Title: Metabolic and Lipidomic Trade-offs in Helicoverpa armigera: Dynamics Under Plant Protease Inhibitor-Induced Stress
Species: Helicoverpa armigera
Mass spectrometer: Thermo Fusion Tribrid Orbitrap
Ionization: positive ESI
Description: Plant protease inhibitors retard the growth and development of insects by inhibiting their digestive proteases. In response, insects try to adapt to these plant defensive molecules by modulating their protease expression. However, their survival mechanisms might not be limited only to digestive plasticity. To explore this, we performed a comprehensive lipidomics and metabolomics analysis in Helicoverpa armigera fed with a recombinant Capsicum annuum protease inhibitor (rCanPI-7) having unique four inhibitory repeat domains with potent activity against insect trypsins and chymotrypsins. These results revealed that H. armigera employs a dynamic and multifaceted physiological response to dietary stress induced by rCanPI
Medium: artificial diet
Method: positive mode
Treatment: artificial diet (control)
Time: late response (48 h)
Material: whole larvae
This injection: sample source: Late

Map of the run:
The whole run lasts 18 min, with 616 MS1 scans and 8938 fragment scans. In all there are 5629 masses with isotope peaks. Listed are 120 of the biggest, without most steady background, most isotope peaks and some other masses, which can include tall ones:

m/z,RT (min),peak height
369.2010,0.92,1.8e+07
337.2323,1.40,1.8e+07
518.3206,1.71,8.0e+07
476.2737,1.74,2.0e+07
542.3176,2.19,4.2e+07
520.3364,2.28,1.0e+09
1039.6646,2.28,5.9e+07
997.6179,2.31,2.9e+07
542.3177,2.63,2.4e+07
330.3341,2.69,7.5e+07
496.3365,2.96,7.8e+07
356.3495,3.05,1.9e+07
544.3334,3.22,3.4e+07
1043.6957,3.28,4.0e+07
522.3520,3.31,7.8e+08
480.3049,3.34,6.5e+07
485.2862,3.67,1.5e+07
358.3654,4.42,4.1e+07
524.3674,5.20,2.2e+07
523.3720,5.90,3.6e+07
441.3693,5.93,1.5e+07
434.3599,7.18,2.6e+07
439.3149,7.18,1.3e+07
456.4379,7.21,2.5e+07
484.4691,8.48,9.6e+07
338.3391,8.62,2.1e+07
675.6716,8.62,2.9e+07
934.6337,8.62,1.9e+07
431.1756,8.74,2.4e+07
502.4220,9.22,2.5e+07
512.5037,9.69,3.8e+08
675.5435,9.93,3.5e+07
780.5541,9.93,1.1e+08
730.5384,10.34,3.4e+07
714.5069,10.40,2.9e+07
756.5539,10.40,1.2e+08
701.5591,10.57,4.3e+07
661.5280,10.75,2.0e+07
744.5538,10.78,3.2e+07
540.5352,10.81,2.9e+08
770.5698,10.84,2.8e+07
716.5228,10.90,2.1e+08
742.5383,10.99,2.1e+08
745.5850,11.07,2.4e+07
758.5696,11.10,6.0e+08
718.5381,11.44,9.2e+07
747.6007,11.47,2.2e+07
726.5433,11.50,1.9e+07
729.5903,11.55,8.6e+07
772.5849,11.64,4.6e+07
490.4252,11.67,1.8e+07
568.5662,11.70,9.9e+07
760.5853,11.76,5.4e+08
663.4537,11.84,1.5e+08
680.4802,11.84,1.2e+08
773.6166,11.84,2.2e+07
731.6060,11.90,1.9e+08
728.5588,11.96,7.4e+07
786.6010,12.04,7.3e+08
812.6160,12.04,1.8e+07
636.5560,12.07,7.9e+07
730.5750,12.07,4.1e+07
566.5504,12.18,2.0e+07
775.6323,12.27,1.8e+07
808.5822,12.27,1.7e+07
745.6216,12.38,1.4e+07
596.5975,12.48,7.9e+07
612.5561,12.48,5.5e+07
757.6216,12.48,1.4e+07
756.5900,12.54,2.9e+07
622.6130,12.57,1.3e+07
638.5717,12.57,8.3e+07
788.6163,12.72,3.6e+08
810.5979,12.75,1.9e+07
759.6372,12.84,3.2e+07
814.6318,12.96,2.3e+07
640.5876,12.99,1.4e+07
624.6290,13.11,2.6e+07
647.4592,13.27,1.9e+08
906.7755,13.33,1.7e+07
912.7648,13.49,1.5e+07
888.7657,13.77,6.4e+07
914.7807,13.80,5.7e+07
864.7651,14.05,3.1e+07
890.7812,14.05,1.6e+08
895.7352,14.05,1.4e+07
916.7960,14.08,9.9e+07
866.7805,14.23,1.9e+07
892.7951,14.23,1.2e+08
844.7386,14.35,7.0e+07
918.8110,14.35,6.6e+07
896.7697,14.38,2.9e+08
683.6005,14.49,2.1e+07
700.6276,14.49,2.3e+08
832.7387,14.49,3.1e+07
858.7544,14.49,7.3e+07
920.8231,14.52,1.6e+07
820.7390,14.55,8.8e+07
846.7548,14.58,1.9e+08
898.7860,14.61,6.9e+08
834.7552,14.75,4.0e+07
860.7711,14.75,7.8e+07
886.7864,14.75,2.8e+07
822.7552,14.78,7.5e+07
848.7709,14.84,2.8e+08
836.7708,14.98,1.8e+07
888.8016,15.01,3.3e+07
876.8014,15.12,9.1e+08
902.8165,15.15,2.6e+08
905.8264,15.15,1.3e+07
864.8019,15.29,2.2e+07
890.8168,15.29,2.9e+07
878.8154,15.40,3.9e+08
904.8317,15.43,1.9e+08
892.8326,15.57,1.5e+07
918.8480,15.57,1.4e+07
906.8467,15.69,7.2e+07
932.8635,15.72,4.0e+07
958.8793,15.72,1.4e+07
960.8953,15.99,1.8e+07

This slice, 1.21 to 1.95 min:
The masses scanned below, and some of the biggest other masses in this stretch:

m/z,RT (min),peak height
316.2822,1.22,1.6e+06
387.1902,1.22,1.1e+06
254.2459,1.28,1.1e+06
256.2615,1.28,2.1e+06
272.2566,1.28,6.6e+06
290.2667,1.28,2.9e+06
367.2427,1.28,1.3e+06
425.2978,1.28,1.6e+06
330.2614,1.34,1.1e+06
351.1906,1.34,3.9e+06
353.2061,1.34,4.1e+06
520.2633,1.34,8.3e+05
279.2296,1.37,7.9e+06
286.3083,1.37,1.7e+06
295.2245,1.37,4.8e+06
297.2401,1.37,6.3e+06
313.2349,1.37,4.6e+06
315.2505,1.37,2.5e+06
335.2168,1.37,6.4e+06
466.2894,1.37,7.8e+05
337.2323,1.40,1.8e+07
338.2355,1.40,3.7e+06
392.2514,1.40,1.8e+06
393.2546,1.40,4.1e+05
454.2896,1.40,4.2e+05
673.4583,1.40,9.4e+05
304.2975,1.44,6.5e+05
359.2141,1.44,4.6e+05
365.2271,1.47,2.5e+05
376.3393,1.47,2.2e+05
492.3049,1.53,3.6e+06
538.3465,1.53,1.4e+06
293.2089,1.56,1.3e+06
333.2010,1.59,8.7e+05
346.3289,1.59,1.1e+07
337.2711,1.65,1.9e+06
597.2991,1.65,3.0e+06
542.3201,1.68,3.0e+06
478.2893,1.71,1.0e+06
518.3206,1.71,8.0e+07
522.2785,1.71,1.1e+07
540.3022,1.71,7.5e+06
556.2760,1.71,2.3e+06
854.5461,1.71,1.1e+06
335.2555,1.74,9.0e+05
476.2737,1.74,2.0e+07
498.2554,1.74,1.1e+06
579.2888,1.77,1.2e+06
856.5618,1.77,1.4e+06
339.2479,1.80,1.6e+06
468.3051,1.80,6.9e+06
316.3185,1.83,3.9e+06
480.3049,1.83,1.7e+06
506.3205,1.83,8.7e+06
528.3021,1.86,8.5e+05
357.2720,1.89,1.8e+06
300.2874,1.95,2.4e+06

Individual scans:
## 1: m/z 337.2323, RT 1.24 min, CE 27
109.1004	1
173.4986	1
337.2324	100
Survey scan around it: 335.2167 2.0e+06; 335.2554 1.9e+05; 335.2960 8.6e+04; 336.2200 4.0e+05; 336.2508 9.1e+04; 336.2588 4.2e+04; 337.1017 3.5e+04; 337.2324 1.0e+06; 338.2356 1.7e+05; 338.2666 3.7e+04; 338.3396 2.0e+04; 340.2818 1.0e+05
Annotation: Best ion formula, uncertain: C18H34NaO4+. Another ion of the same compound would help confirm this.

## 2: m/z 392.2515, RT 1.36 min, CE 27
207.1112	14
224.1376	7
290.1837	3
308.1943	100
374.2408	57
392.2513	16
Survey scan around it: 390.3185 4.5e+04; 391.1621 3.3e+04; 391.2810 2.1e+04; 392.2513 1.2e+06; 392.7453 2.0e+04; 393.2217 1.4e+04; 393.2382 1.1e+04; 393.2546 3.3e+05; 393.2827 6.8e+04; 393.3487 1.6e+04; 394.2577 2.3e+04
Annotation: Assigned product ions: 374.2408 C21H32N3O3+, 308.1943 C16H26N3O3+, 224.1376 C11H18N3O2+, 207.1112 C11H15N2O2+. Likely formula C21H33N3O4 ([M+H]+, ion C21H34N3O4+). (p = 0.99). Likely class: Benzene and substituted derivatives.
Structure candidates for C21H33N3O4 [M+H]+, most likely first: CC(C)(C)C(=O)Nc1cc(NC(=O)C(C)(C)C)c(O)c(NC(=O)C(C)(C)C)c1 (in silico), p=0.04; CC(C)CC(=O)Nc1cc(NC(=O)CC(C)C)c(O)c(NC(=O)CC(C)C)c1 (in silico), p=0.04; CCCCC(=O)Nc1cc(NC(=O)CCCC)c(O)c(NC(=O)CCCC)c1 (in silico), p=0.03; none of these, p=0.89

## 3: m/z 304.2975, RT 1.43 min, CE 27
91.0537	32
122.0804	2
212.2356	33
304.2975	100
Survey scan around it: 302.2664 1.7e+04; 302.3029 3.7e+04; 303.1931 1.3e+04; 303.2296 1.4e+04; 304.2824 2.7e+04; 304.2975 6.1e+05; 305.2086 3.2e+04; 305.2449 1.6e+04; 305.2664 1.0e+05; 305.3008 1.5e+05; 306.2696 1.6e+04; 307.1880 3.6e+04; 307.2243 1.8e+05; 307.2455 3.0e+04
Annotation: Assigned product ions: 212.2356 C14H30N+, 91.0537 C7H7+. Likely Benzododecinium, CCCCCCCCCCCC[N+](C)(C)Cc1ccccc1 or a close isomer (C21H38N, [M]+). (p = 0.81).
Structure candidates, most likely first: Benzododecinium, CCCCCCCCCCCC[N+](C)(C)Cc1ccccc1 as [M]+, p=0.48; N-benzyl-12-methyltridecan-1-amine, CC(C)CCCCCCCCCCCNCc1ccccc1 as [M+H]+, p=0.05; none of these, p=0.47

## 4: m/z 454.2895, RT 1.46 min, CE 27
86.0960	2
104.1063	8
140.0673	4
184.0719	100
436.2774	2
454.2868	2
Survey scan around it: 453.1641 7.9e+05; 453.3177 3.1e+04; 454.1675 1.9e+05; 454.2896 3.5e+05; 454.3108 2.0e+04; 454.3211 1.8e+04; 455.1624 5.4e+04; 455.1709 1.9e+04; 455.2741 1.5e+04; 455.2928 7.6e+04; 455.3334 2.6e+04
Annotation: Fragment formulas: 184.0719 C5H15NO4P+, 104.1063 C5H14NO+. Tentatively the lipid LPC 13:0 (C21H44NO7P, [M+H]+). (p = 0.69)

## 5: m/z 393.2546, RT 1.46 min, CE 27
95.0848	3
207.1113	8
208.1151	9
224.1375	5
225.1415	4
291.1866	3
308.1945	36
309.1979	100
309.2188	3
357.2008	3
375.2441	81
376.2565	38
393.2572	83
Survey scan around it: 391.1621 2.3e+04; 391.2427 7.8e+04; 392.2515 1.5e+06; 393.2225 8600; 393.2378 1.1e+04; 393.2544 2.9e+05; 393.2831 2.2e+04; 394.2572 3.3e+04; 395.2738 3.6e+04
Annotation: Mass differences fit H2O to 375.2441. Best ion formula, uncertain: C21H34N3O4+. The selected precursor is its M+1 isotope peak.

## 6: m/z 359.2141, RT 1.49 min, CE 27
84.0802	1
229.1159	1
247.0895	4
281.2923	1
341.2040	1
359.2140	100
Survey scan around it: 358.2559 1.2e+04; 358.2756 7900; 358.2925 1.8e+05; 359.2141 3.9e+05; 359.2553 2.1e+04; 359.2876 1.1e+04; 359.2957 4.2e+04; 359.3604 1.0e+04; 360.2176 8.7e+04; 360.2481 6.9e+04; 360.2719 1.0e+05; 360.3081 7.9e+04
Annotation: This mass peaks at the same time as that of scan 1, and the two masses fit one molecule, C18H34O4, as [M+Na]+ there and [M+2Na-H]+ here. Without that clue: Fragments with one fitting formula: 84.0802 C5H10N+. Possible markers: 84.0802 (lysine or pipecolate immonium). Formula candidates: C15H32N2NaO6+, score 0.08.

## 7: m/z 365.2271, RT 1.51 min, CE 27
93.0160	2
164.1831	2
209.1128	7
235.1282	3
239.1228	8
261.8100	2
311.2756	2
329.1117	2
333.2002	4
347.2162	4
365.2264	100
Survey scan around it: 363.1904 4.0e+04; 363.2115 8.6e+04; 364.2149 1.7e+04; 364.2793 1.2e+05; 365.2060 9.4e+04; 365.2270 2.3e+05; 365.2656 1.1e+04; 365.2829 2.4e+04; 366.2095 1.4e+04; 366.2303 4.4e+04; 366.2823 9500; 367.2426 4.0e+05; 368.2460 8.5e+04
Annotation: Mass differences fit H2O to 347.2162, CH4O to 333.2002. Formula candidates: C16H33N2O7+, score 0.72. Top candidate: [M+H]+ of C16H32N2O7.

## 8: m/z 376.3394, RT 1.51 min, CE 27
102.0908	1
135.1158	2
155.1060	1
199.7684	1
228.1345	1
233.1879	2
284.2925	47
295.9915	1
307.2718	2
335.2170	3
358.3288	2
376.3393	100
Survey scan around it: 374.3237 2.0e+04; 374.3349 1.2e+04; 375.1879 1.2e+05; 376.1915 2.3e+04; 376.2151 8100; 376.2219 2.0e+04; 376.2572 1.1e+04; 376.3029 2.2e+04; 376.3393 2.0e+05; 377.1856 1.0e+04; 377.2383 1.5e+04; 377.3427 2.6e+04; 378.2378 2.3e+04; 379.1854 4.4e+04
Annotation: Fragments: 358.3288 C21H44NO3+, 284.2925 C18H38NO+, 135.1158 C10H15+. Best ion formula, uncertain: C21H46NO4+. (p = 0.72).
Structure candidates for C21H45NO4 [M+H]+, most likely first: 5-(hexadecylamino)pentane-1,2,3,4-tetrol, CCCCCCCCCCCCCCCCNCC(O)C(O)C(O)CO, p=0.29; none of these, p=0.71

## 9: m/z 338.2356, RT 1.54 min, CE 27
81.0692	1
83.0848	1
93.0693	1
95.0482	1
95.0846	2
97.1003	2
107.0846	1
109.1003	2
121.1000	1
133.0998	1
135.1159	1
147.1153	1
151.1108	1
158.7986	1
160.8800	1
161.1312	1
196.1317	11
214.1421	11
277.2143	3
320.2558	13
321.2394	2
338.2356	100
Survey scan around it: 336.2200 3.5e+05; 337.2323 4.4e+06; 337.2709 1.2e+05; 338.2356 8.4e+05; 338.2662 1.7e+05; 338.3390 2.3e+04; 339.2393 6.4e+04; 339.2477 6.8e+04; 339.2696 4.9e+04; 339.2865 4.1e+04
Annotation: Fragments with one fitting formula: 109.1003 C8H13+, 107.0846 C8H11+, 97.1003 C7H13+, 93.0693 C7H9+, 83.0848 C6H11+.

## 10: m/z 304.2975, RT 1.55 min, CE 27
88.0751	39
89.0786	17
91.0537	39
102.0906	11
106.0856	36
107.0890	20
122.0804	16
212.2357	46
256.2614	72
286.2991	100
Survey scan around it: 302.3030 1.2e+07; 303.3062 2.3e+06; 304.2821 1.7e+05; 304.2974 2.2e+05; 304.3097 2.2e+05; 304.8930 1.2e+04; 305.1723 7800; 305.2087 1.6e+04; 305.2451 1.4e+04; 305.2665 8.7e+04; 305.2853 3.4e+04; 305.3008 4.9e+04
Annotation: Best ion formula, uncertain: C21H38N+. This scan alone may not settle the call. The spectrum may be mixed.

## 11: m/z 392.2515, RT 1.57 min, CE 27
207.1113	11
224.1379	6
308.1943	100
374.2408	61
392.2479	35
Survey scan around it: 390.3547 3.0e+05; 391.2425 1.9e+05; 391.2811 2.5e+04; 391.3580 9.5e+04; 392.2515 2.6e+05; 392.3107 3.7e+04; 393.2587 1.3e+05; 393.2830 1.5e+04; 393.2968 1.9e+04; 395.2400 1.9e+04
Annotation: Assigned ions: 374.2408 C21H32N3O3+, 308.1943 C16H26N3O3+. Likely formula C21H33N3O4 ([M+H]+, ion C21H34N3O4+). (p = 0.99).
Structure candidates for C21H33N3O4 [M+H]+, most likely first: CC(C)(C)C(=O)Nc1cc(NC(=O)C(C)(C)C)c(O)c(NC(=O)C(C)(C)C)c1 (in silico), p=0.04; CC(C)CC(=O)Nc1cc(NC(=O)CC(C)C)c(O)c(NC(=O)CC(C)C)c1 (in silico), p=0.04; CCCCC(=O)Nc1cc(NC(=O)CCCC)c(O)c(NC(=O)CCCC)c1 (in silico), p=0.03; none of these, p=0.89

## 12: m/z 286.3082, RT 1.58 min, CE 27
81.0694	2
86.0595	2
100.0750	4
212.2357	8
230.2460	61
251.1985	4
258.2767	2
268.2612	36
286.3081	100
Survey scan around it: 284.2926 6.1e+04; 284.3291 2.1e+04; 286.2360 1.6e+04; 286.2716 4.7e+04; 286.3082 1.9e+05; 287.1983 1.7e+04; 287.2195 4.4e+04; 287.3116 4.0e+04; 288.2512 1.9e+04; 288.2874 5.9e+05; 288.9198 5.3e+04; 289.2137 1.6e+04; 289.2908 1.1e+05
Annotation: Mass differences fit C4H8 to 230.2460. Fragment formulas: 230.2460 C14H32NO+, 212.2357 C14H30N+. Best ion formula, uncertain: C18H40NO+. (p = 0.79)

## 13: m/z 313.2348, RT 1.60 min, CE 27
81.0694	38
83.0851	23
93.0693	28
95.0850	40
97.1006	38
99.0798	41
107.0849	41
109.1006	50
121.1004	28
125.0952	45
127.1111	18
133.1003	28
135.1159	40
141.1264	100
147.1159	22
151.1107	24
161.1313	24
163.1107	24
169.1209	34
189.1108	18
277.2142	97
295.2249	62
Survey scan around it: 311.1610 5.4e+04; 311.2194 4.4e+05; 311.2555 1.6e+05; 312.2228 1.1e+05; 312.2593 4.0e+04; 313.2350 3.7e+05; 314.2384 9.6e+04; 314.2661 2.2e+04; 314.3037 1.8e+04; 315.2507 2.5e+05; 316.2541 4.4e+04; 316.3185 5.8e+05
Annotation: Ion formula C18H33O4+; adduct and structure open. This scan alone may not settle the call. (p = 0.97)

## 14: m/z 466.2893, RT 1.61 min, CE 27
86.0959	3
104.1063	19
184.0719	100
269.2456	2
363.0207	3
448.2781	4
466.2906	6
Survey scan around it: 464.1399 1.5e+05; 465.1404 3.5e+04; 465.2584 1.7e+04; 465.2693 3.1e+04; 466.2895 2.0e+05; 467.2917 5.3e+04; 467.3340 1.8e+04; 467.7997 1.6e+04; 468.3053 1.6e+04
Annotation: Assigned ions: 184.0719 C5H15NO4P+, 104.1063 C5H14NO+. Likely formula C22H44NO7P ([M+H]+, ion C22H45NO7P+). (p = 0.91)

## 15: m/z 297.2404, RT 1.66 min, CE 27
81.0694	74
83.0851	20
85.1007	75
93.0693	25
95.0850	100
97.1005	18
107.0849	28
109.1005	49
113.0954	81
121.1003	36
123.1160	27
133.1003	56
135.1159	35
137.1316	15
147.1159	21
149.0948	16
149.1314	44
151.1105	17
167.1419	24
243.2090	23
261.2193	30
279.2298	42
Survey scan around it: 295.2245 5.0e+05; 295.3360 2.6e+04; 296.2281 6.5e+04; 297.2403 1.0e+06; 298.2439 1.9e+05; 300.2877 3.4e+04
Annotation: Peaks explained: 113.0954 C7H13O+, 95.0850 C7H11+, 85.1007 C6H13+. Ion formula C18H33O3+; adduct and structure open. (p = 1.00) Likely class: Fatty Acyls.

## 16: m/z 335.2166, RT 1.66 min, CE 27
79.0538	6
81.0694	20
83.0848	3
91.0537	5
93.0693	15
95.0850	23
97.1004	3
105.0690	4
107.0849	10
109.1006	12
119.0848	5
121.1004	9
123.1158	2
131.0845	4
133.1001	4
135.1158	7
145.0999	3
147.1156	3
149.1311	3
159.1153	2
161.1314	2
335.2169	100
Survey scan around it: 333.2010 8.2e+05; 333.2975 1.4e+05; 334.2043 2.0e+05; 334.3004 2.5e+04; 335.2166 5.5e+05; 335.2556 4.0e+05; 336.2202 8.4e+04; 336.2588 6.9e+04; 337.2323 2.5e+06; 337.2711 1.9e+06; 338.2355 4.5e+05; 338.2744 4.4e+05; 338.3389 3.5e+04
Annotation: Elutes with scan 13, and together they fit one molecule, C18H32O4, as [M+H]+ there and [M+Na]+ here. That would make the ion C18H32NaO4+.

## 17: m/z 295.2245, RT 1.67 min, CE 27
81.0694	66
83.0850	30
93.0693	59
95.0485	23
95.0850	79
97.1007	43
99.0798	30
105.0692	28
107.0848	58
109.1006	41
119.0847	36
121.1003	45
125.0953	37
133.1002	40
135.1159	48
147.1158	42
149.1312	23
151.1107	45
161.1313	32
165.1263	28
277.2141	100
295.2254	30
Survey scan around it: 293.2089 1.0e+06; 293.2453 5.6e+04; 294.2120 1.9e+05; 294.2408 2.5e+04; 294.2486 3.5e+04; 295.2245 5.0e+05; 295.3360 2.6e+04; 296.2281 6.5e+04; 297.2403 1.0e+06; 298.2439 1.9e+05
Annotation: Comes out with scan 13, and together they fit one molecule, C18H32O4, as [M+H]+ there and [M+H-H2O]+ here. The ion is then C18H31O3+.

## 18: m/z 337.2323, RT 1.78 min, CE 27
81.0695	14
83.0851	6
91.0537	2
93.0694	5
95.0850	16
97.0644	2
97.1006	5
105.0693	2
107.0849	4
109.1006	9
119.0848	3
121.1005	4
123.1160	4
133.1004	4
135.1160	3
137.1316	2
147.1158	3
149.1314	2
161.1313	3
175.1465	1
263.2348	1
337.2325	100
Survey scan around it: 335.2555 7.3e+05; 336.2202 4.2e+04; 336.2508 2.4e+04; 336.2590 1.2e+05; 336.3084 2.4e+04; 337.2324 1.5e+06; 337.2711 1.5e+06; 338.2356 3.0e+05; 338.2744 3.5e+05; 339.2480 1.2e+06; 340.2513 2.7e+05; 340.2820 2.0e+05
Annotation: Fragments with one fitting formula: 109.1006 C8H13+, 97.1006 C7H13+, 95.0850 C7H11+, 83.0851 C6H11+, 81.0695 C6H9+. The spectrum may be mixed.

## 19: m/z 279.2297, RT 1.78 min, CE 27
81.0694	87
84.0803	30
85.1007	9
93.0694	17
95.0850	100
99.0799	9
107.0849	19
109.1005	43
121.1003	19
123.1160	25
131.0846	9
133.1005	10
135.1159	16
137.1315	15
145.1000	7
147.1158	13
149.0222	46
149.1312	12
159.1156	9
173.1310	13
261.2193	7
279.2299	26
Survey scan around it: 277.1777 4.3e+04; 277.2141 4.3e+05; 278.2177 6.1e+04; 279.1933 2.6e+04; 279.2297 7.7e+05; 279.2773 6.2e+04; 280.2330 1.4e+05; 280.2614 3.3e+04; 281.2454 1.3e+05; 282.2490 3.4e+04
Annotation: Appears at about the same time as scan 15, whose fragments include this mass, so it may be a piece formed before the scan. From this scan alone: Fragments with one fitting formula: 123.1160 C9H15+, 121.1003 C9H13+, 109.1005 C8H13+, 95.0850 C7H11+, 81.0694 C6H9+.

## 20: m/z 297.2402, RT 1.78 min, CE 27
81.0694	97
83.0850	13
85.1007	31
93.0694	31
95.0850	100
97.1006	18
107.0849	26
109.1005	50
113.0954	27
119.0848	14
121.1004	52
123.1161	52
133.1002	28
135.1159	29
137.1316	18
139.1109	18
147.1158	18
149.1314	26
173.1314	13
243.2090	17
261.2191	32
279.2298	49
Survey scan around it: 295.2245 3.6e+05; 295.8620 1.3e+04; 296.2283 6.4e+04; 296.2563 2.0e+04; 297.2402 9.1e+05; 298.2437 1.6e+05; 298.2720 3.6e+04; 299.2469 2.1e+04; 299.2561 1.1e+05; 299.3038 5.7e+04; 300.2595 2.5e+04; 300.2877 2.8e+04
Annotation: Assigned ions: 123.1161 C9H15+, 95.0850 C7H11+, 81.0694 C6H9+. Ion formula C18H33O3+; adduct and structure open. (p = 1.00)

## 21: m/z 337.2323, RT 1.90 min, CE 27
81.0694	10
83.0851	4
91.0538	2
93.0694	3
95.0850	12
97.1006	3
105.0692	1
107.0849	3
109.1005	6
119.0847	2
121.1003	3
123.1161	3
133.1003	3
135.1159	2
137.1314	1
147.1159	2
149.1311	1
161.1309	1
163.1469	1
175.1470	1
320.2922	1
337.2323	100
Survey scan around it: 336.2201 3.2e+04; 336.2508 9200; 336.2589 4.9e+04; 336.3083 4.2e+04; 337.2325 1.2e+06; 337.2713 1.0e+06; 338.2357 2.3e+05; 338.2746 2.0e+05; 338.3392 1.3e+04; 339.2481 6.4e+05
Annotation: Fragments with one fitting formula: 109.1005 C8H13+, 107.0849 C8H11+, 95.0850 C7H11+, 83.0851 C6H11+, 81.0694 C6H9+.

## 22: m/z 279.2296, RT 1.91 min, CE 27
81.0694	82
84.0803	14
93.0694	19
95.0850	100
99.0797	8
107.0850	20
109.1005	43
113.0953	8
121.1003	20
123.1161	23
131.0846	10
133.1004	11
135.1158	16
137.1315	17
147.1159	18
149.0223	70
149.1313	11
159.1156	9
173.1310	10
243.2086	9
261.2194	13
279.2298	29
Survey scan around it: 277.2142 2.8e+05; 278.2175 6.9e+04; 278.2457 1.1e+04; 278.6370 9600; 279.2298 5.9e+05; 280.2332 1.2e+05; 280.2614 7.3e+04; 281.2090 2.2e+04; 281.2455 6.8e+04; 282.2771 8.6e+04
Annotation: This mass peaks at the same time as that of scan 15, whose fragments include this mass, so it may be a piece formed before the scan. From this scan alone: Fragments with one fitting formula: 123.1161 C9H15+, 109.1005 C8H13+, 107.0850 C8H11+, 95.0850 C7H11+, 81.0694 C6H9+.

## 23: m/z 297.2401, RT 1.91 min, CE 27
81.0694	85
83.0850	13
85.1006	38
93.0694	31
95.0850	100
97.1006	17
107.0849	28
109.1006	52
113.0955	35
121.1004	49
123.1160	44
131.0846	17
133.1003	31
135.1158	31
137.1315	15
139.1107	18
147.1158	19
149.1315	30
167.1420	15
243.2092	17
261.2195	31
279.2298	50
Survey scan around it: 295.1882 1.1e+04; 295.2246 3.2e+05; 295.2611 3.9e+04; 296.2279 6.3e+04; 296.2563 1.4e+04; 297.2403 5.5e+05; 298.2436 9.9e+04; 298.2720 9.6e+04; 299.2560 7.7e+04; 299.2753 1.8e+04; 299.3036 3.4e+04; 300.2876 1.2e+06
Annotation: Assigned product ions: 279.2298 C18H31O2+, 123.1160 C9H15+, 121.1004 C9H13+, 109.1006 C8H13+, 95.0850 C7H11+, 81.0694 C6H9+. Ion formula C18H33O3+; adduct and structure open. (p = 1.00)

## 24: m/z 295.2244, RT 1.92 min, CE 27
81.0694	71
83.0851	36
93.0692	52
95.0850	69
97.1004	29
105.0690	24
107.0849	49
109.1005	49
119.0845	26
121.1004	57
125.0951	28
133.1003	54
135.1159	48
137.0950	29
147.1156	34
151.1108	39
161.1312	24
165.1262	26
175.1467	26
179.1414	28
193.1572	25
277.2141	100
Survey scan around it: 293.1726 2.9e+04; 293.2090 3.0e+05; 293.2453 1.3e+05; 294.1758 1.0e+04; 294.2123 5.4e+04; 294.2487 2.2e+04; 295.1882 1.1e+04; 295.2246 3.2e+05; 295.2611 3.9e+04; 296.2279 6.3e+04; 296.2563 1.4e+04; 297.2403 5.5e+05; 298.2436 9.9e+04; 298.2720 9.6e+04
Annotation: This mass peaks at the same time as that of scan 13, and the two masses fit one molecule, C18H32O4, as [M+H]+ there and [M+H-H2O]+ here. That would make the ion C18H31O3+.

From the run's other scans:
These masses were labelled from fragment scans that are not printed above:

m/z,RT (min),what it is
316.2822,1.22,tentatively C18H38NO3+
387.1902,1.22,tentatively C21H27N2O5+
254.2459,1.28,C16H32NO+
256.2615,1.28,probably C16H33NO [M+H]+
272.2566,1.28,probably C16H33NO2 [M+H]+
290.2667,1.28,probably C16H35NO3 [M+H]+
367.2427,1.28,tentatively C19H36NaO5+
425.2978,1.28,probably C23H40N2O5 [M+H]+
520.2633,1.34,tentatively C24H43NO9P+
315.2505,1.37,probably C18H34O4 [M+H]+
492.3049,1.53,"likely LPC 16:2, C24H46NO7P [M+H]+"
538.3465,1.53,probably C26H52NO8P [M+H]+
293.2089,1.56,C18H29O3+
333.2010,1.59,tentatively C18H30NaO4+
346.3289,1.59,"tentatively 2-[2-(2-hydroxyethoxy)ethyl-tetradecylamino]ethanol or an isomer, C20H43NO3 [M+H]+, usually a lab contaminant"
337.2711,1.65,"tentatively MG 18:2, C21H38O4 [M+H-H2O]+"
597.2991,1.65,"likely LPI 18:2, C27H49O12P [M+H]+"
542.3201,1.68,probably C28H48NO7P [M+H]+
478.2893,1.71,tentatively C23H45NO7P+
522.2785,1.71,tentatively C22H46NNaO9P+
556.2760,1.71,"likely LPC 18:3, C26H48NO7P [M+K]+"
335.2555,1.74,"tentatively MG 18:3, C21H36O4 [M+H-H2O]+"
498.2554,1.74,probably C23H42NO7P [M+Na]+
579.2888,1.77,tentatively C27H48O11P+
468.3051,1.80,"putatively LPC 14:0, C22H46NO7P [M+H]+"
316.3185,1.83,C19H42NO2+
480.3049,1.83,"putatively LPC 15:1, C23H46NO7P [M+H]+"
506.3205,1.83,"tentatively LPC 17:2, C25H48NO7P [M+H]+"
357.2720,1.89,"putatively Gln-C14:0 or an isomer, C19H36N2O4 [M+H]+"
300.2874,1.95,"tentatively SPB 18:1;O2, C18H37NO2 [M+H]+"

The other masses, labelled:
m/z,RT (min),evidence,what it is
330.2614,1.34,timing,probably [M+NH4]+ of the molecule that gives 335.2168 (C18H32O4)
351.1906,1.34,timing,probably [M+K]+ of the molecule that gives 335.2168 (C18H32O4)
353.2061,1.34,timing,probably [M+K]+ of the molecule that gives 315.2505 (C18H34O4)
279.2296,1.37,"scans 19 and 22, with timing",probably [M+H-2H2O]+ of the molecule that gives 315.2505 (C18H34O4)
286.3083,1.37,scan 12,tentatively C18H40NO+
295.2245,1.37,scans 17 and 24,tentatively C18H31O3+
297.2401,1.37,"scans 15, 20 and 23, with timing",probably [M+H-H2O]+ of the molecule that gives 315.2505 (C18H34O4)
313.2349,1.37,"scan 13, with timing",probably [M+H]+ of the molecule that gives 335.2168 (C18H32O4)
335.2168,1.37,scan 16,"C18H32NaO4+, which with 313.2349, 330.2614 and 351.1906 fits [M+Na]+ of C18H32O4"
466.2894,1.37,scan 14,probably C22H44NO7P [M+H]+
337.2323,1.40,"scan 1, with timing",probably [M+Na]+ of the molecule that gives 315.2505 (C18H34O4)
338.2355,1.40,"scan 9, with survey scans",probably an isotope peak of 337.2323
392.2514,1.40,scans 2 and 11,probably C21H33N3O4 [M+H]+
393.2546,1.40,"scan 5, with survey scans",probably an isotope peak of 392.2514
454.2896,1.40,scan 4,"tentatively LPC 13:0, C21H44NO7P [M+H]+, often an added standard"
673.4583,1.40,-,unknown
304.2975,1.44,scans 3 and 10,"likely Benzododecinium or an isomer, C21H38N [M]+, usually a lab contaminant"
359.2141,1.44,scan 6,unknown
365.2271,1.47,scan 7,unknown
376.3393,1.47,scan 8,tentatively C21H46NO4+
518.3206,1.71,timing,probably [M+H]+ of the molecule that gives 556.2760 (likely LPC 18:3)
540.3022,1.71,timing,probably [M+Na]+ of the molecule that gives 556.2760 (likely LPC 18:3)
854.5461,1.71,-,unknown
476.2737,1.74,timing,probably [M+H]+ of the molecule that gives 498.2554 (C23H42NO7P)
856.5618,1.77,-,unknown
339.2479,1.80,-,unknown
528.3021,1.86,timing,probably [M+Na]+ of the molecule that gives 506.3205 (tentatively LPC 17:2)

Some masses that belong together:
- At 1.37 min, 5 masses probably come from one molecule, C18H34O4: 315.2505 [M+H]+, 337.2323 [M+Na]+, 353.2061 [M+K]+, 297.2401 [M+H-H2O]+ and 279.2296 [M+H-2H2O]+.
- At 1.37 min, 4 masses probably come from one molecule, C18H32O4: 335.2168 [M+Na]+, 313.2349 [M+H]+, 330.2614 [M+NH4]+ and 351.1906 [M+K]+.
- At 1.71 min, 3 masses probably come from one molecule, likely LPC 18:3 (C26H48NO7P): 556.2760 [M+K]+, 518.3206 [M+H]+ and 540.3022 [M+Na]+.
- At 1.74 min, 2 masses probably come from one molecule, C23H42NO7P: 498.2554 [M+Na]+ and 476.2737 [M+H]+.
- At 1.83 min, 2 masses probably come from one molecule, tentatively LPC 17:2 (C25H48NO7P): 506.3205 [M+H]+ and 528.3021 [M+Na]+.